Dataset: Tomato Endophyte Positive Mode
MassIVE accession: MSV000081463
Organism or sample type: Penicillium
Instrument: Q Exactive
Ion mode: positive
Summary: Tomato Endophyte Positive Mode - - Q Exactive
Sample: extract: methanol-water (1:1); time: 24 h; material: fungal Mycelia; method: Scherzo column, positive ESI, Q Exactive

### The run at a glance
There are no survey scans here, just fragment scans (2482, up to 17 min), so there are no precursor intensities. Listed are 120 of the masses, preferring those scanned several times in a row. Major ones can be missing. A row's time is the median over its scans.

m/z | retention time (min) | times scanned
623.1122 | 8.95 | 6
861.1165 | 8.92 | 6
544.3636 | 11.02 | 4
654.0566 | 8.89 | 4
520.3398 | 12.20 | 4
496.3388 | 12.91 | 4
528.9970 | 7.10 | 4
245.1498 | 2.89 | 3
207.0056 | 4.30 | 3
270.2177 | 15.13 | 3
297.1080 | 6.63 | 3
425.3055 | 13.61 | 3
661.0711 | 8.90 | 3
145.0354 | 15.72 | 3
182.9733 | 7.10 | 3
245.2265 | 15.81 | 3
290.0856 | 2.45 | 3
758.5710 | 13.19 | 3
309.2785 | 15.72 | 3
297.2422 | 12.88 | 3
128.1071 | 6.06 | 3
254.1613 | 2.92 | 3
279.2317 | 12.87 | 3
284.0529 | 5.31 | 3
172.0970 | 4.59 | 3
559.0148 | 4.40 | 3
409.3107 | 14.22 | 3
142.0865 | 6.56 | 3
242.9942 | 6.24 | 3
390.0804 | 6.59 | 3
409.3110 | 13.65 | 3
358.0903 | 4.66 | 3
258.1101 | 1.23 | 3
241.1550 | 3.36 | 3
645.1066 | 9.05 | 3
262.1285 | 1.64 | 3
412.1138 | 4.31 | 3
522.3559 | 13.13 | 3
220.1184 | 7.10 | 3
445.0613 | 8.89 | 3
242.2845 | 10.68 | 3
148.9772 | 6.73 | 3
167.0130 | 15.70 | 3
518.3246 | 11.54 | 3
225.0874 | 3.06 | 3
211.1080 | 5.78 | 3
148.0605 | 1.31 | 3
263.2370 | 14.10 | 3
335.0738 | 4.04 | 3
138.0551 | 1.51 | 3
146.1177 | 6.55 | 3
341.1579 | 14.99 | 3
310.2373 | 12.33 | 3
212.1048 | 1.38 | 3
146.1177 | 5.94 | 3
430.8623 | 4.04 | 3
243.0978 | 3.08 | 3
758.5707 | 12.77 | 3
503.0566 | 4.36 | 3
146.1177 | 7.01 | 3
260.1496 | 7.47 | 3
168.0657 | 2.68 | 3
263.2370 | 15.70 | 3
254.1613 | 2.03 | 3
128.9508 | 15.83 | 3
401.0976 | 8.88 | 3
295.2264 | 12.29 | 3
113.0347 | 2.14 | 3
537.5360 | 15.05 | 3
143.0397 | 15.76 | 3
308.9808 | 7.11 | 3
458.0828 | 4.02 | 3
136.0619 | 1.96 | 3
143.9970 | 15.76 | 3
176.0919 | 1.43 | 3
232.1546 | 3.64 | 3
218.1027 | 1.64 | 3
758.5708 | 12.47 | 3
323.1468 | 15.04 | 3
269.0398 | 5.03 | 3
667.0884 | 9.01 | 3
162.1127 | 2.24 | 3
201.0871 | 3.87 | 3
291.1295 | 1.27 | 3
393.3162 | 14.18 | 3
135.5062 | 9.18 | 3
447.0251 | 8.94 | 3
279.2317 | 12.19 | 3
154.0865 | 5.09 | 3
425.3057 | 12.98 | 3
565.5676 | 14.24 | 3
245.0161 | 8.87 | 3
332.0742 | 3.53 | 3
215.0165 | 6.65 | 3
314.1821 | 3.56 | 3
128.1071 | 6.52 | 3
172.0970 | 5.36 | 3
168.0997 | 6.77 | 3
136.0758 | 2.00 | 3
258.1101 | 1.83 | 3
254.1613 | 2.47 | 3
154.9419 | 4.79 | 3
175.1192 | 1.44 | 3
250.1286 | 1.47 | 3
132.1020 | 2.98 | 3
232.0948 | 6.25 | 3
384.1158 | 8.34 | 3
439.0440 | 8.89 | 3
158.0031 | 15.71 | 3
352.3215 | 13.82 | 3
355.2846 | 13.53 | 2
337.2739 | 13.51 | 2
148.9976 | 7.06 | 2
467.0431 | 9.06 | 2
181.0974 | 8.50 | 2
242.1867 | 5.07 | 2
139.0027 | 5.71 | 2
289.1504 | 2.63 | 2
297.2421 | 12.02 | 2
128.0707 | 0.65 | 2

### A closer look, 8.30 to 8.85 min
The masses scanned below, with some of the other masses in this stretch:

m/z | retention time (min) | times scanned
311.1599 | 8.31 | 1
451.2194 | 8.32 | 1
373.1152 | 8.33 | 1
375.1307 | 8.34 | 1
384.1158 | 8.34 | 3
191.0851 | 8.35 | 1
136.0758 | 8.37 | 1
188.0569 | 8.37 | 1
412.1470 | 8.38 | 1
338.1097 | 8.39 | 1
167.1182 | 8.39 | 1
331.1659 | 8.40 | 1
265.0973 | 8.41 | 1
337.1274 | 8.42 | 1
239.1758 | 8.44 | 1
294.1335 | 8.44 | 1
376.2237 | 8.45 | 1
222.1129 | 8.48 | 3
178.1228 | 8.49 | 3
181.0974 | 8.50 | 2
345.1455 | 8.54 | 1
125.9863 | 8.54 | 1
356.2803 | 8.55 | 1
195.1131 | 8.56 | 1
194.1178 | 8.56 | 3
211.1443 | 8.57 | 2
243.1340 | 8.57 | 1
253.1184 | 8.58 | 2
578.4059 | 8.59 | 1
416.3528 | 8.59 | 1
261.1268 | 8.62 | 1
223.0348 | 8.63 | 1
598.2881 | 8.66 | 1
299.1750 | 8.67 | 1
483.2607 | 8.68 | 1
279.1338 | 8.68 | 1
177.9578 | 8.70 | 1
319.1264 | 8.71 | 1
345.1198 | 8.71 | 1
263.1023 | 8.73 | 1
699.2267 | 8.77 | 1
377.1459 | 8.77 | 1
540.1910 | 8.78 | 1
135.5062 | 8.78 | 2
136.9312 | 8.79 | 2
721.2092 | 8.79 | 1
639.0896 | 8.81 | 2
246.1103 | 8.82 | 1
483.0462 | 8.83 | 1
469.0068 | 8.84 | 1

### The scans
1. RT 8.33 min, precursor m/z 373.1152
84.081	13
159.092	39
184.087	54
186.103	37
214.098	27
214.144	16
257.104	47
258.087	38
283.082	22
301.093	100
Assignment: Candidate ion formulas, none certain: C17H17N4O6+ 0.57. If right, neutral C17H16N4O6, [M+H]+. Assuming C17H17N4O6+: assigned product ions: 301.093 C14H13N4O4+, 283.082 C14H11N4O3+, 258.087 C13H12N3O3+, 257.104 C13H13N4O2+, 214.098 C12H12N3O+, 186.103 C11H12N3+, 184.087 C11H10N3+, 159.092 C10H11N2+, 84.081 C5H10N+.

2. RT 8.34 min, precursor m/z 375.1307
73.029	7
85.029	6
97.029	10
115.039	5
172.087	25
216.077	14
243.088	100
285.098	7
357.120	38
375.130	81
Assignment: C17H19N4O6+; most likely C17H18N4O6 as [M+H]+. No structure assigned. Likely class: Pteridines and derivatives.
Assigned peaks: 73.029 C3H5O2+ | 85.029 C4H5O2+ | 97.029 C5H5O2+ | 115.039 C5H7O3+ | 172.087 C10H10N3+ | 216.077 C11H10N3O2+ | 243.088 C12H11N4O2+ | 285.098 C14H13N4O3+ (loss of C3H6O3) | 357.120 C17H17N4O5+ (loss of H2O) | 375.130 C17H19N4O6+ precursor
Candidates for C17H18N4O6 [M+H]+, with the chance of each: Cc1cc2nc3c(=O)[nH]c(=O)nc-3n(CC(O)C(O)C(=O)CO)c2cc1C, p=0.27 | Cc1cc2nc3c(=O)[nH]c(=O)nc-3n(CC3OC(O)C(O)C3O)c2cc1C, p=0.06 | other, p=0.67

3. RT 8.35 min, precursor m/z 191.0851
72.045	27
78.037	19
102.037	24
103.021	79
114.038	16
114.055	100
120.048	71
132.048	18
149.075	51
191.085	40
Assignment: C7H15N2O2S+; most likely C7H14N2O2S as [M+H]+. No structure assigned.
Assigned peaks: 72.045 C3H6NO+ | 78.037 C2H8NS+ | 102.037 C4H8NS+ (loss of C3H7NO2) | 103.021 C4H7OS+ (loss of C3H8N2O) | 114.038 C5H8NS+ (loss of C2H7NO2) | 114.055 C5H8NO2+ (loss of C2H7NS) | 120.048 C4H10NOS+ (loss of C3H5NO) | 132.048 C5H10NOS+ (loss of C2H5NO) | 149.075 C5H13N2OS+ (loss of C2H2O) | 191.085 C7H15N2O2S+ precursor
Candidates for C7H14N2O2S [M+H]+, with the chance of each: S-[2-(3-aminopropanoylamino)ethyl] ethanethioate, CC(=O)SCCNC(=O)CCN, p=0.38 | CC(=O)NCCC(=O)SCCN (in silico), p=0.04 | other, p=0.58

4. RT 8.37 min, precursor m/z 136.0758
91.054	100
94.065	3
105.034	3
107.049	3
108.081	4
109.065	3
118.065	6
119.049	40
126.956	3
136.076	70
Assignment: Composition C8H10NO+; not identified further.
Assigned peaks: 91.054 C7H7+ (loss of CH3NO) | 108.081 C7H10N+ (loss of CO) | 118.065 C8H8N+ (loss of H2O) | 119.049 C8H7O+ (loss of NH3) | 136.076 C8H10NO+ precursor

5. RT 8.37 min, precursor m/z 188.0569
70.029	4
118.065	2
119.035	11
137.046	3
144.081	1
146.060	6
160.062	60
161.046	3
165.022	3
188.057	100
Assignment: Composition C8H6N5O+; not identified further.
Assigned peaks: 119.035 C5H3N4+ (loss of C3H3NO) | 160.062 C7H6N5+ (loss of CO) | 161.046 C7H5N4O+ (loss of HCN) | 188.057 C8H6N5O+ precursor

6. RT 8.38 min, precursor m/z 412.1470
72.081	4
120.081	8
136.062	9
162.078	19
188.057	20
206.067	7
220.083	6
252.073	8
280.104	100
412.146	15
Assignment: C16H22N5O8+; most likely C16H21N5O8 as [M+H]+. No structure assigned.
Assigned peaks: 72.081 C4H10N+ | 120.081 C8H10N+ | 136.062 C5H6N5+ | 162.078 C7H8N5+ | 188.057 C8H6N5O+ | 206.067 C8H8N5O2+ | 220.083 C9H10N5O2+ | 280.104 C11H14N5O4+ | 412.146 C16H22N5O8+ precursor
Candidates for C16H21N5O8 [M+H]+, with the chance of each: CCOC(=O)CC(Nc1ncnc2c1ncn2C1OC(CO)C(O)C1O)C(=O)O (in silico), p=0.17 | CCOC(=O)C(CC(=O)O)Nc1ncnc2c1ncn2C1OC(CO)C(O)C1O (in silico), p=0.05 | other, p=0.78

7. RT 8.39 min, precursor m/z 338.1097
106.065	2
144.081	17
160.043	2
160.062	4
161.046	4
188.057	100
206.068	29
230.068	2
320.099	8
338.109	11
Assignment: C13H16N5O6+; most likely C13H15N5O6 as [M+H]+. No structure assigned.
Assigned peaks: 144.081 C10H10N+ | 160.062 C7H6N5+ | 188.057 C8H6N5O+ | 206.068 C8H8N5O2+ | 320.099 C13H14N5O5+ (loss of H2O) | 338.109 C13H16N5O6+ precursor
Candidates for C13H15N5O6 [M+H]+, with the chance of each: O=C(O)C=CNc1ncnc2c1ncn2C1OC(CO)C(O)C1O (in silico), p=0.07 | Nc1nc(C=CC(=O)O)nc2c1ncn2C1OC(CO)C(O)C1O (in silico), p=0.04 | other, p=0.89

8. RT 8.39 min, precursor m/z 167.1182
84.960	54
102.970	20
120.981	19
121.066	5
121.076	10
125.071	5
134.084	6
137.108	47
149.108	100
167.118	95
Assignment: Composition C9H15N2O+; not identified further.
Assigned peaks: 121.066 C8H9O+ (loss of CH6N2) | 121.076 C7H9N2+ (loss of C2H6O) | 125.071 C6H9N2O+ (loss of C3H6) | 137.108 C8H13N2+ (loss of CH2O) | 149.108 C9H13N2+ (loss of H2O) | 167.118 C9H15N2O+ precursor

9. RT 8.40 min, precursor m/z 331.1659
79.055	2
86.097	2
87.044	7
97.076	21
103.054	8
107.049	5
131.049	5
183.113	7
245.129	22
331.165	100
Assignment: Candidate ion formulas, none certain: C18H23N2O4+ 0.81. If right, neutral C18H22N2O4, [M+H]+. Assuming C18H23N2O4+: fragments: 245.129 C14H17N2O2+, 183.113 C9H15N2O2+, 131.049 C9H7O+, 107.049 C7H7O+, 103.054 C8H7+, 97.076 C5H9N2+, 87.044 C4H7O2+, 86.097 C5H12N+, 79.055 C6H7+.

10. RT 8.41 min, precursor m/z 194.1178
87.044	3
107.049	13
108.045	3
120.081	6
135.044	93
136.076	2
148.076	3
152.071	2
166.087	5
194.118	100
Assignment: Composition C11H16NO2+; not identified further.
Assigned peaks: 107.049 C7H7O+ (loss of C4H9NO) | 120.081 C8H10N+ (loss of C3H6O2) | 135.044 C8H7O2+ (loss of C3H9N) | 166.087 C9H12NO2+ (loss of C2H4) | 194.118 C11H16NO2+ precursor

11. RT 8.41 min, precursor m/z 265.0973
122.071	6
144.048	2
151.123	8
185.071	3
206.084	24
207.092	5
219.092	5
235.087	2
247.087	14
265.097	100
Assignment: C16H13N2O2+; most likely C16H12N2O2 as [M+H]+. No structure assigned.
Assigned peaks: 185.071 C11H9N2O+ (loss of C5H4O) | 206.084 C14H10N2+• | 207.092 C14H11N2+ (loss of C2H2O2) | 219.092 C15H11N2+ (loss of CH2O2) | 235.087 C15H11N2O+ (loss of CH2O) | 247.087 C16H11N2O+ (loss of H2O) | 265.097 C16H13N2O2+ precursor
Candidates for C16H12N2O2 [M+H]+, with the chance of each: [2-(9H-pyrido[3,4-b]indol-1-yl)furan-3-yl]methanol, OCc1ccoc1-c1nccc2c1[nH]c1ccccc12, p=0.21 | Perlolyrine, OCc1ccc(-c2nccc3c2[nH]c2ccccc23)o1, p=0.21 | OCc1ccc(-c2nccc3[nH]c4ccccc4c23)o1, p=0.06 | other, p=0.52

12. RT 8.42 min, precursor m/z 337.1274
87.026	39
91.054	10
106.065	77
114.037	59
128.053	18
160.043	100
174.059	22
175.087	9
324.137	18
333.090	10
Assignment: Small ions: 106.065 C7H8N+, 91.054 C7H7+.

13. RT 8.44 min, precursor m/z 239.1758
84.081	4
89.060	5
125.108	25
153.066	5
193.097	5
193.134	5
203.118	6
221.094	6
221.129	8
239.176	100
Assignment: Tentative composition C13H23N2O2+.
Assigned peaks: 84.081 C5H10N+ | 125.108 C7H13N2+ | 153.066 C7H9N2O2+ (loss of C6H14) | 193.134 C11H17N2O+ (loss of C2H6O) | 239.176 C13H23N2O2+ precursor

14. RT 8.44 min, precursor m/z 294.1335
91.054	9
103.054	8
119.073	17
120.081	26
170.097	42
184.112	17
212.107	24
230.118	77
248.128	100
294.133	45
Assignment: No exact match. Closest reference: 2-[[(1R)-1-carboxy-2-phenylethyl]amino]pentanedioic acid, O=C(O)CCC(NC(Cc1ccccc1)C(=O)O)C(=O)O ([M+H]+ 296.1129), shifted by -1.9793 (+CH2 -O). Likely C15H19NO5, observed as [M+H]+. Treat the relationship as a lead only.
Assigned peaks: 91.054 C7H7+ | 103.054 C8H7+ | 119.073 C8H9N+• | 120.081 C8H10N+ | 184.112 C13H14N+ | 212.107 C14H14NO+ | 230.118 C14H16NO2+ (loss of CH2O2 + H2O) | 248.128 C14H18NO3+ (loss of CH2O2) | 294.133 C15H20NO5+ precursor

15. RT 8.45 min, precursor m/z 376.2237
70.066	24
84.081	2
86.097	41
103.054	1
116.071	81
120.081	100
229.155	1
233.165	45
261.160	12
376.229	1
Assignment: [M+H]+ of C20H29N3O4; a weak lead is Leu-Phe-Pro, CC(C)CC(N)C(=O)NC(Cc1ccccc1)C(=O)N1CCCC1C(=O)O or something close to it. Likely class: Carboxylic acids and derivatives.
Assigned peaks: 70.066 C4H8N+ | 86.097 C5H12N+ | 116.071 C5H10NO2+ | 120.081 C8H10N+ | 233.165 C14H21N2O+ | 261.160 C15H21N2O2+
Candidates for C20H29N3O4 [M+H]+, with the chance of each: Leu-Phe-Pro, CC(C)CC(N)C(=O)NC(Cc1ccccc1)C(=O)N1CCCC1C(=O)O, p=0.25 | Ile-Phe-Pro, CCC(C)C(N)C(=O)NC(Cc1ccccc1)C(=O)N1CCCC1C(=O)O, p=0.09 | Phe-Leu-Pro, CC(C)CC(NC(=O)C(N)Cc1ccccc1)C(=O)N1CCCC1C(=O)O, p=0.04 | Phe-Ile-Pro, CCC(C)C(NC(=O)C(N)Cc1ccccc1)C(=O)N1CCCC1C(=O)O, p=0.04 | other, p=0.58

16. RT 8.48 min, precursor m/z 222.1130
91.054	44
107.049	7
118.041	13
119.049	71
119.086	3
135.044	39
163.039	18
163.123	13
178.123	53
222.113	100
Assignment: Composition C12H16NO3+; not identified further.
Assigned peaks: 91.054 C7H7+ | 107.049 C7H7O+ | 118.041 C8H6O+• | 119.049 C8H7O+ | 119.086 C9H11+ | 135.044 C8H7O2+ (loss of C4H9NO) | 163.039 C9H7O3+ (loss of C3H9N) | 178.123 C11H16NO+ (loss of CO2) | 222.113 C12H16NO3+ precursor

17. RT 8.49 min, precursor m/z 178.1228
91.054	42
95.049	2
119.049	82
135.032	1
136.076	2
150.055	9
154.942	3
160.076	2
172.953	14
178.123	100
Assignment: Composition C11H16NO+; not identified further.
Assigned peaks: 91.054 C7H7+ (loss of C4H9NO) | 119.049 C8H7O+ (loss of C3H9N) | 178.123 C11H16NO+ precursor

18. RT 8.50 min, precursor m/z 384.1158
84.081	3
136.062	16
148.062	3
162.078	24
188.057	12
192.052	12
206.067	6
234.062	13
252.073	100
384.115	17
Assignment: S-N6-succinyladenosine, C14H17N5O8, [M+H]+, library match (level 2). SMILES n1cn(C2OC(CO)C(O)C2O)c2ncnc(NC(CC(=O)O)C(=O)O)c12.
Assigned peaks: 136.062 C5H6N5+ protonated adenine | 148.062 C6H6N5+ | 162.078 C7H8N5+ | 188.057 C8H6N5O+ | 192.052 C7H6N5O2+ | 206.067 C8H8N5O2+ | 234.062 C9H8N5O3+ | 252.073 C9H10N5O4+ (piece *n1cnc2c(NC(CC(=O)O)C(=O)O)ncnc21) | 384.115 C14H18N5O8+ precursor

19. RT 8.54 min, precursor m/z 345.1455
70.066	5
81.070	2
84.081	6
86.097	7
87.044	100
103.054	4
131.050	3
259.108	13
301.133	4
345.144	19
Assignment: Tentative composition C18H21N2O5+.
Assigned peaks: 70.066 C4H8N+ | 84.081 C5H10N+ | 86.097 C5H12N+ | 87.044 C4H7O2+ | 103.054 C8H7+ | 259.108 C14H15N2O3+ (loss of C4H6O2) | 345.144 C18H21N2O5+ precursor

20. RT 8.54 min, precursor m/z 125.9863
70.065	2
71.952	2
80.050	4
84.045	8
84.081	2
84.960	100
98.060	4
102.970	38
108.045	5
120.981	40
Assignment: Likely calcium adduct ion: CaC3H4NO2+.

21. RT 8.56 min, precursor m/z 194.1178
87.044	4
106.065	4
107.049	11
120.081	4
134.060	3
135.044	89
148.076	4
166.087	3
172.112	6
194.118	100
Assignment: Composition C11H16NO2+; not identified further.
Assigned peaks: 87.044 C4H7O2+ | 106.065 C7H8N+ (loss of C4H8O2) | 107.049 C7H7O+ (loss of C4H9NO) | 120.081 C8H10N+ (loss of C3H6O2) | 135.044 C8H7O2+ (loss of C3H9N) | 148.076 C9H10NO+ (loss of C2H6O) | 194.118 C11H16NO2+ precursor

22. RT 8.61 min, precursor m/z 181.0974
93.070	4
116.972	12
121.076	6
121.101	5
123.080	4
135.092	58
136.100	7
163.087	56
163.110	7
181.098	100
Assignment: Composition C9H13N2O2+; not identified further.
Assigned peaks: 93.070 C7H9+ (loss of C2H4N2O2) | 121.076 C7H9N2+ (loss of C2H4O2) | 123.080 C8H11O+ (loss of CH2N2O) | 135.092 C8H11N2+ (loss of CH2O2) | 136.100 C8H12N2+• | 163.087 C9H11N2O+ (loss of H2O) | 181.098 C9H13N2O2+ precursor

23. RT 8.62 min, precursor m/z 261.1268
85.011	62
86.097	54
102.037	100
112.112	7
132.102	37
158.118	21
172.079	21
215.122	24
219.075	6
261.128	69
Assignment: C11H21N2O3S+; most likely C11H20N2O3S as [M+H]+. No structure assigned.
Assigned peaks: 85.011 C4H5S+ | 86.097 C5H12N+ | 102.037 C4H8NS+ | 112.112 C7H14N+ | 132.102 C6H14NO2+ | 158.118 C8H16NO2+ | 172.079 C8H14NOS+ (loss of C3H7NO2) | 215.122 C10H19N2OS+ (loss of CH2O2) | 261.128 C11H21N2O3S+ precursor

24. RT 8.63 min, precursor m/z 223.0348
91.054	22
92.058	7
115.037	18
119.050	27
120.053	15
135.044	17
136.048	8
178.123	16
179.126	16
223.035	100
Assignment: Tentative composition C5H13NaO6P+. This scan alone may not settle the call.

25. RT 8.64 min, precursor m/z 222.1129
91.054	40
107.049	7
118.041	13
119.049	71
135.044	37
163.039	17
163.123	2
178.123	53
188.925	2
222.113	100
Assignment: Composition C12H16NO3+; not identified further.
Assigned peaks: 91.054 C7H7+ | 107.049 C7H7O+ | 118.041 C8H6O+• | 119.049 C8H7O+ | 135.044 C8H7O2+ (loss of C4H9NO) | 163.039 C9H7O3+ (loss of C3H9N) | 178.123 C11H16NO+ (loss of CO2) | 222.113 C12H16NO3+ precursor

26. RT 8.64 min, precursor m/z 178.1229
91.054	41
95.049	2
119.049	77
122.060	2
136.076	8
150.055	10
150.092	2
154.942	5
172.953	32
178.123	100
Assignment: Composition C11H16NO+; not identified further.
Assigned peaks: 91.054 C7H7+ (loss of C4H9NO) | 119.049 C8H7O+ (loss of C3H9N) | 136.076 C8H10NO+ (loss of C3H6) | 178.123 C11H16NO+ precursor

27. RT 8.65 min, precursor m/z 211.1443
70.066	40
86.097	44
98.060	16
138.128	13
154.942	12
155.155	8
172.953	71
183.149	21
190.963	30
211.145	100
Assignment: Composition C11H19N2O2+; not identified further. Likely class: Carboxylic acids and derivatives.
Assigned peaks: 70.066 C4H8N+ | 86.097 C5H12N+ | 98.060 C5H8NO+ | 138.128 C9H16N+ (loss of C2H3NO2) | 155.155 C9H19N2+ (loss of C2O2) | 183.149 C10H19N2O+ (loss of CO) | 211.145 C11H19N2O2+ precursor

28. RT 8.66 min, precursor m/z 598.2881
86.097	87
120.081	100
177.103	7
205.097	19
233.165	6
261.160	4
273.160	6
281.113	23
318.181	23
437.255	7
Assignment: C30H40N5O8+; most likely C30H39N5O8 as [M+H]+. No structure assigned. Likely class: Polypeptides.
Assigned peaks: 86.097 C5H12N+ | 120.081 C8H10N+ | 177.103 C10H13N2O+ | 205.097 C11H13N2O2+ | 233.165 C14H21N2O+ | 261.160 C15H21N2O2+ | 273.160 C16H21N2O2+ | 281.113 C13H17N2O5+ | 318.181 C17H24N3O3+
Candidates for C30H39N5O8 [M+H]+, with the chance of each: CC(C)CC(NC(=O)CNC(=O)C(N)Cc1ccccc1)C(=O)NC(Cc1ccccc1)C(=O)NC(CC(=O)O)C(=O)O (in silico), p=0.17 | other, p=0.83

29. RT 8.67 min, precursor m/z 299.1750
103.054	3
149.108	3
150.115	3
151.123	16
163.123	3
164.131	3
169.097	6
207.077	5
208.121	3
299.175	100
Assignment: Candidate ion formulas, none certain: C18H23N2O2+ 0.45. Small ions: 169.097 C8H13N2O2+, 163.123 C10H15N2+, 151.123 C9H15N2+, 149.108 C9H13N2+, 103.054 C8H7+.

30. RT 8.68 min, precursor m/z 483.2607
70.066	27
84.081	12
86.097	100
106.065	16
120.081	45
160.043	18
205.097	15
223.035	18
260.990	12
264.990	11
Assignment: Small ions: 120.081 C8H10N+, 106.065 C7H8N+, 86.097 C5H12N+, 84.081 C5H10N+, 70.066 C4H8N+.

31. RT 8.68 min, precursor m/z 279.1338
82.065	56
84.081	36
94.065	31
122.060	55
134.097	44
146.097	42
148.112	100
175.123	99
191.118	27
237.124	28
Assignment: Tentative composition C14H19N2O4+.
Assigned peaks: 82.065 C5H8N+ | 84.081 C5H10N+ | 94.065 C6H8N+ | 122.060 C7H8NO+ | 134.097 C9H12N+ | 146.097 C10H12N+ | 148.112 C10H14N+ | 175.123 C11H15N2+ | 191.118 C11H15N2O+ (loss of C3H4O3) | 237.124 C12H17N2O3+ (loss of C2H2O)

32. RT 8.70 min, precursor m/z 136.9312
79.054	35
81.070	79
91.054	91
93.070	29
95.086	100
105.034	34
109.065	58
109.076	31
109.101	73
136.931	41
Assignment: Unassigned.

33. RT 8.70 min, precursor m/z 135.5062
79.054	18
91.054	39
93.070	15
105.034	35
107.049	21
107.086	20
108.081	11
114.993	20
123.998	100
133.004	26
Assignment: No confident match or formula.

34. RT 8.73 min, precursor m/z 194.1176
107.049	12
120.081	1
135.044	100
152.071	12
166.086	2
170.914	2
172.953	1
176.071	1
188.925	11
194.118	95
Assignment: Composition C11H16NO2+; not identified further.
Assigned peaks: 107.049 C7H7O+ (loss of C4H9NO) | 135.044 C8H7O2+ (loss of C3H9N) | 152.071 C8H10NO2+ (loss of C3H6) | 194.118 C11H16NO2+ precursor
Candidates for C11H16NO2 [M]+, with the chance of each: (4-carboxyphenyl)methyl-trimethylazanium, C[N+](C)(C)Cc1ccc(C(=O)O)cc1, p=0.15 | C[N+](C)(C)CC(=O)c1ccc(O)cc1 (in silico), p=0.07 | other, p=0.78

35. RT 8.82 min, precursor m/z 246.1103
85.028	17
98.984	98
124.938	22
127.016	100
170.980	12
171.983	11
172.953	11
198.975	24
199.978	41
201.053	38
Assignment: Tentative composition C7H21NO6P+.
Assigned peaks: 85.028 C4H5O2+ | 98.984 H4O4P+ | 127.016 C2H8O4P+ | 201.053 C5H14O6P+ (loss of C2H7N)

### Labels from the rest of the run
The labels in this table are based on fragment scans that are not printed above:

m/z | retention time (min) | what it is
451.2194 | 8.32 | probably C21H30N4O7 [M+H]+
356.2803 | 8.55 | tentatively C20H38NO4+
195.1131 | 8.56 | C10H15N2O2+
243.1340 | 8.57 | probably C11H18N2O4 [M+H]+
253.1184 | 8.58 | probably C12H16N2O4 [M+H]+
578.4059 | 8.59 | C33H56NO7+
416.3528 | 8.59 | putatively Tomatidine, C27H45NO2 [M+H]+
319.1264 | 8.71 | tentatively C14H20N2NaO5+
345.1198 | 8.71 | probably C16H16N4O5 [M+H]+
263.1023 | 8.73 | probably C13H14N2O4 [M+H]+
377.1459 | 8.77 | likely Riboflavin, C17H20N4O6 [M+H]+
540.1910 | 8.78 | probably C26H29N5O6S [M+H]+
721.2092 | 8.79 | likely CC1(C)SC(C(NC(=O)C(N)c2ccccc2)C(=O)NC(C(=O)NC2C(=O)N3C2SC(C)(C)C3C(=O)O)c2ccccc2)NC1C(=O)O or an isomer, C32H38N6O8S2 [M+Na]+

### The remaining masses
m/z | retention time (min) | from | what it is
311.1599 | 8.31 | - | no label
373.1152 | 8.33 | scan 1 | no label
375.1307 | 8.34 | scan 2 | probably C17H18N4O6 [M+H]+
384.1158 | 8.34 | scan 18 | putatively S-N6-succinyladenosine, C14H17N5O8 [M+H]+
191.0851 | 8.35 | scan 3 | probably C7H14N2O2S [M+H]+
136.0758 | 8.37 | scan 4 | C8H10NO+
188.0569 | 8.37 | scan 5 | C8H6N5O+
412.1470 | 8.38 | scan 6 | probably C16H21N5O8 [M+H]+
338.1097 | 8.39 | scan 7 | probably C13H15N5O6 [M+H]+
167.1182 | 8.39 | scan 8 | C9H15N2O+
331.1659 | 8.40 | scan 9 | no label
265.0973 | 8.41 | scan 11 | probably C16H12N2O2 [M+H]+
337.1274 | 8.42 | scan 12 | no label
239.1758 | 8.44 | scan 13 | tentatively C13H23N2O2+
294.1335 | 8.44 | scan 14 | probably C15H19NO5 [M+H]+
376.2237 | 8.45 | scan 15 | tentatively Leu-Phe-Pro or an isomer, C20H29N3O4 [M+H]+
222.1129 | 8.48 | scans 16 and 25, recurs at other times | C12H16NO3+ (perhaps background, or a peak's tail)
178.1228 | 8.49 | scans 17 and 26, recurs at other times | C11H16NO+ (perhaps background, or a peak's tail)
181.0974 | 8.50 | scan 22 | C9H13N2O2+
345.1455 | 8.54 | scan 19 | tentatively C18H21N2O5+
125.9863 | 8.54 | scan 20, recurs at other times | probably a calcium adduct ion (perhaps background, or a peak's tail)
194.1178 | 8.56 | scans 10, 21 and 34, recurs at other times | C11H16NO2+ (perhaps background, or a peak's tail)
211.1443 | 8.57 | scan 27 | C11H19N2O2+
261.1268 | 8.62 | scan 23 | probably C11H20N2O3S [M+H]+
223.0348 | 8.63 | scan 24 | tentatively C5H13NaO6P+
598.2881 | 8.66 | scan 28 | probably C30H39N5O8 [M+H]+
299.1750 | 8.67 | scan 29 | no label
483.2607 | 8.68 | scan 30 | no label
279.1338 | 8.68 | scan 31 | tentatively C14H19N2O4+
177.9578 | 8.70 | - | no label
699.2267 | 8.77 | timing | probably [M+H]+ of the molecule that gives 721.2092 (C32H38N6O8S2)
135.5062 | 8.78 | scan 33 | no label
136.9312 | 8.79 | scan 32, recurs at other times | no label (perhaps background, or a peak's tail)
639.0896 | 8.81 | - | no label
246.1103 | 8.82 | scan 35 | tentatively C7H21NO6P+
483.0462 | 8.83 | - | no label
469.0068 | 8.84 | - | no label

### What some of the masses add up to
- At 8.79 min, 2 masses probably come from one molecule, likely CC1(C)SC(C(NC(=O)C(N)c2ccccc2)C(=O)NC(C(=O)NC2C(=O)N3C2SC(C)(C)C3C(=O)O)c2ccccc2)NC1C(=O)O or an isomer (C32H38N6O8S2): 721.2092 [M+Na]+ and 699.2267 [M+H]+.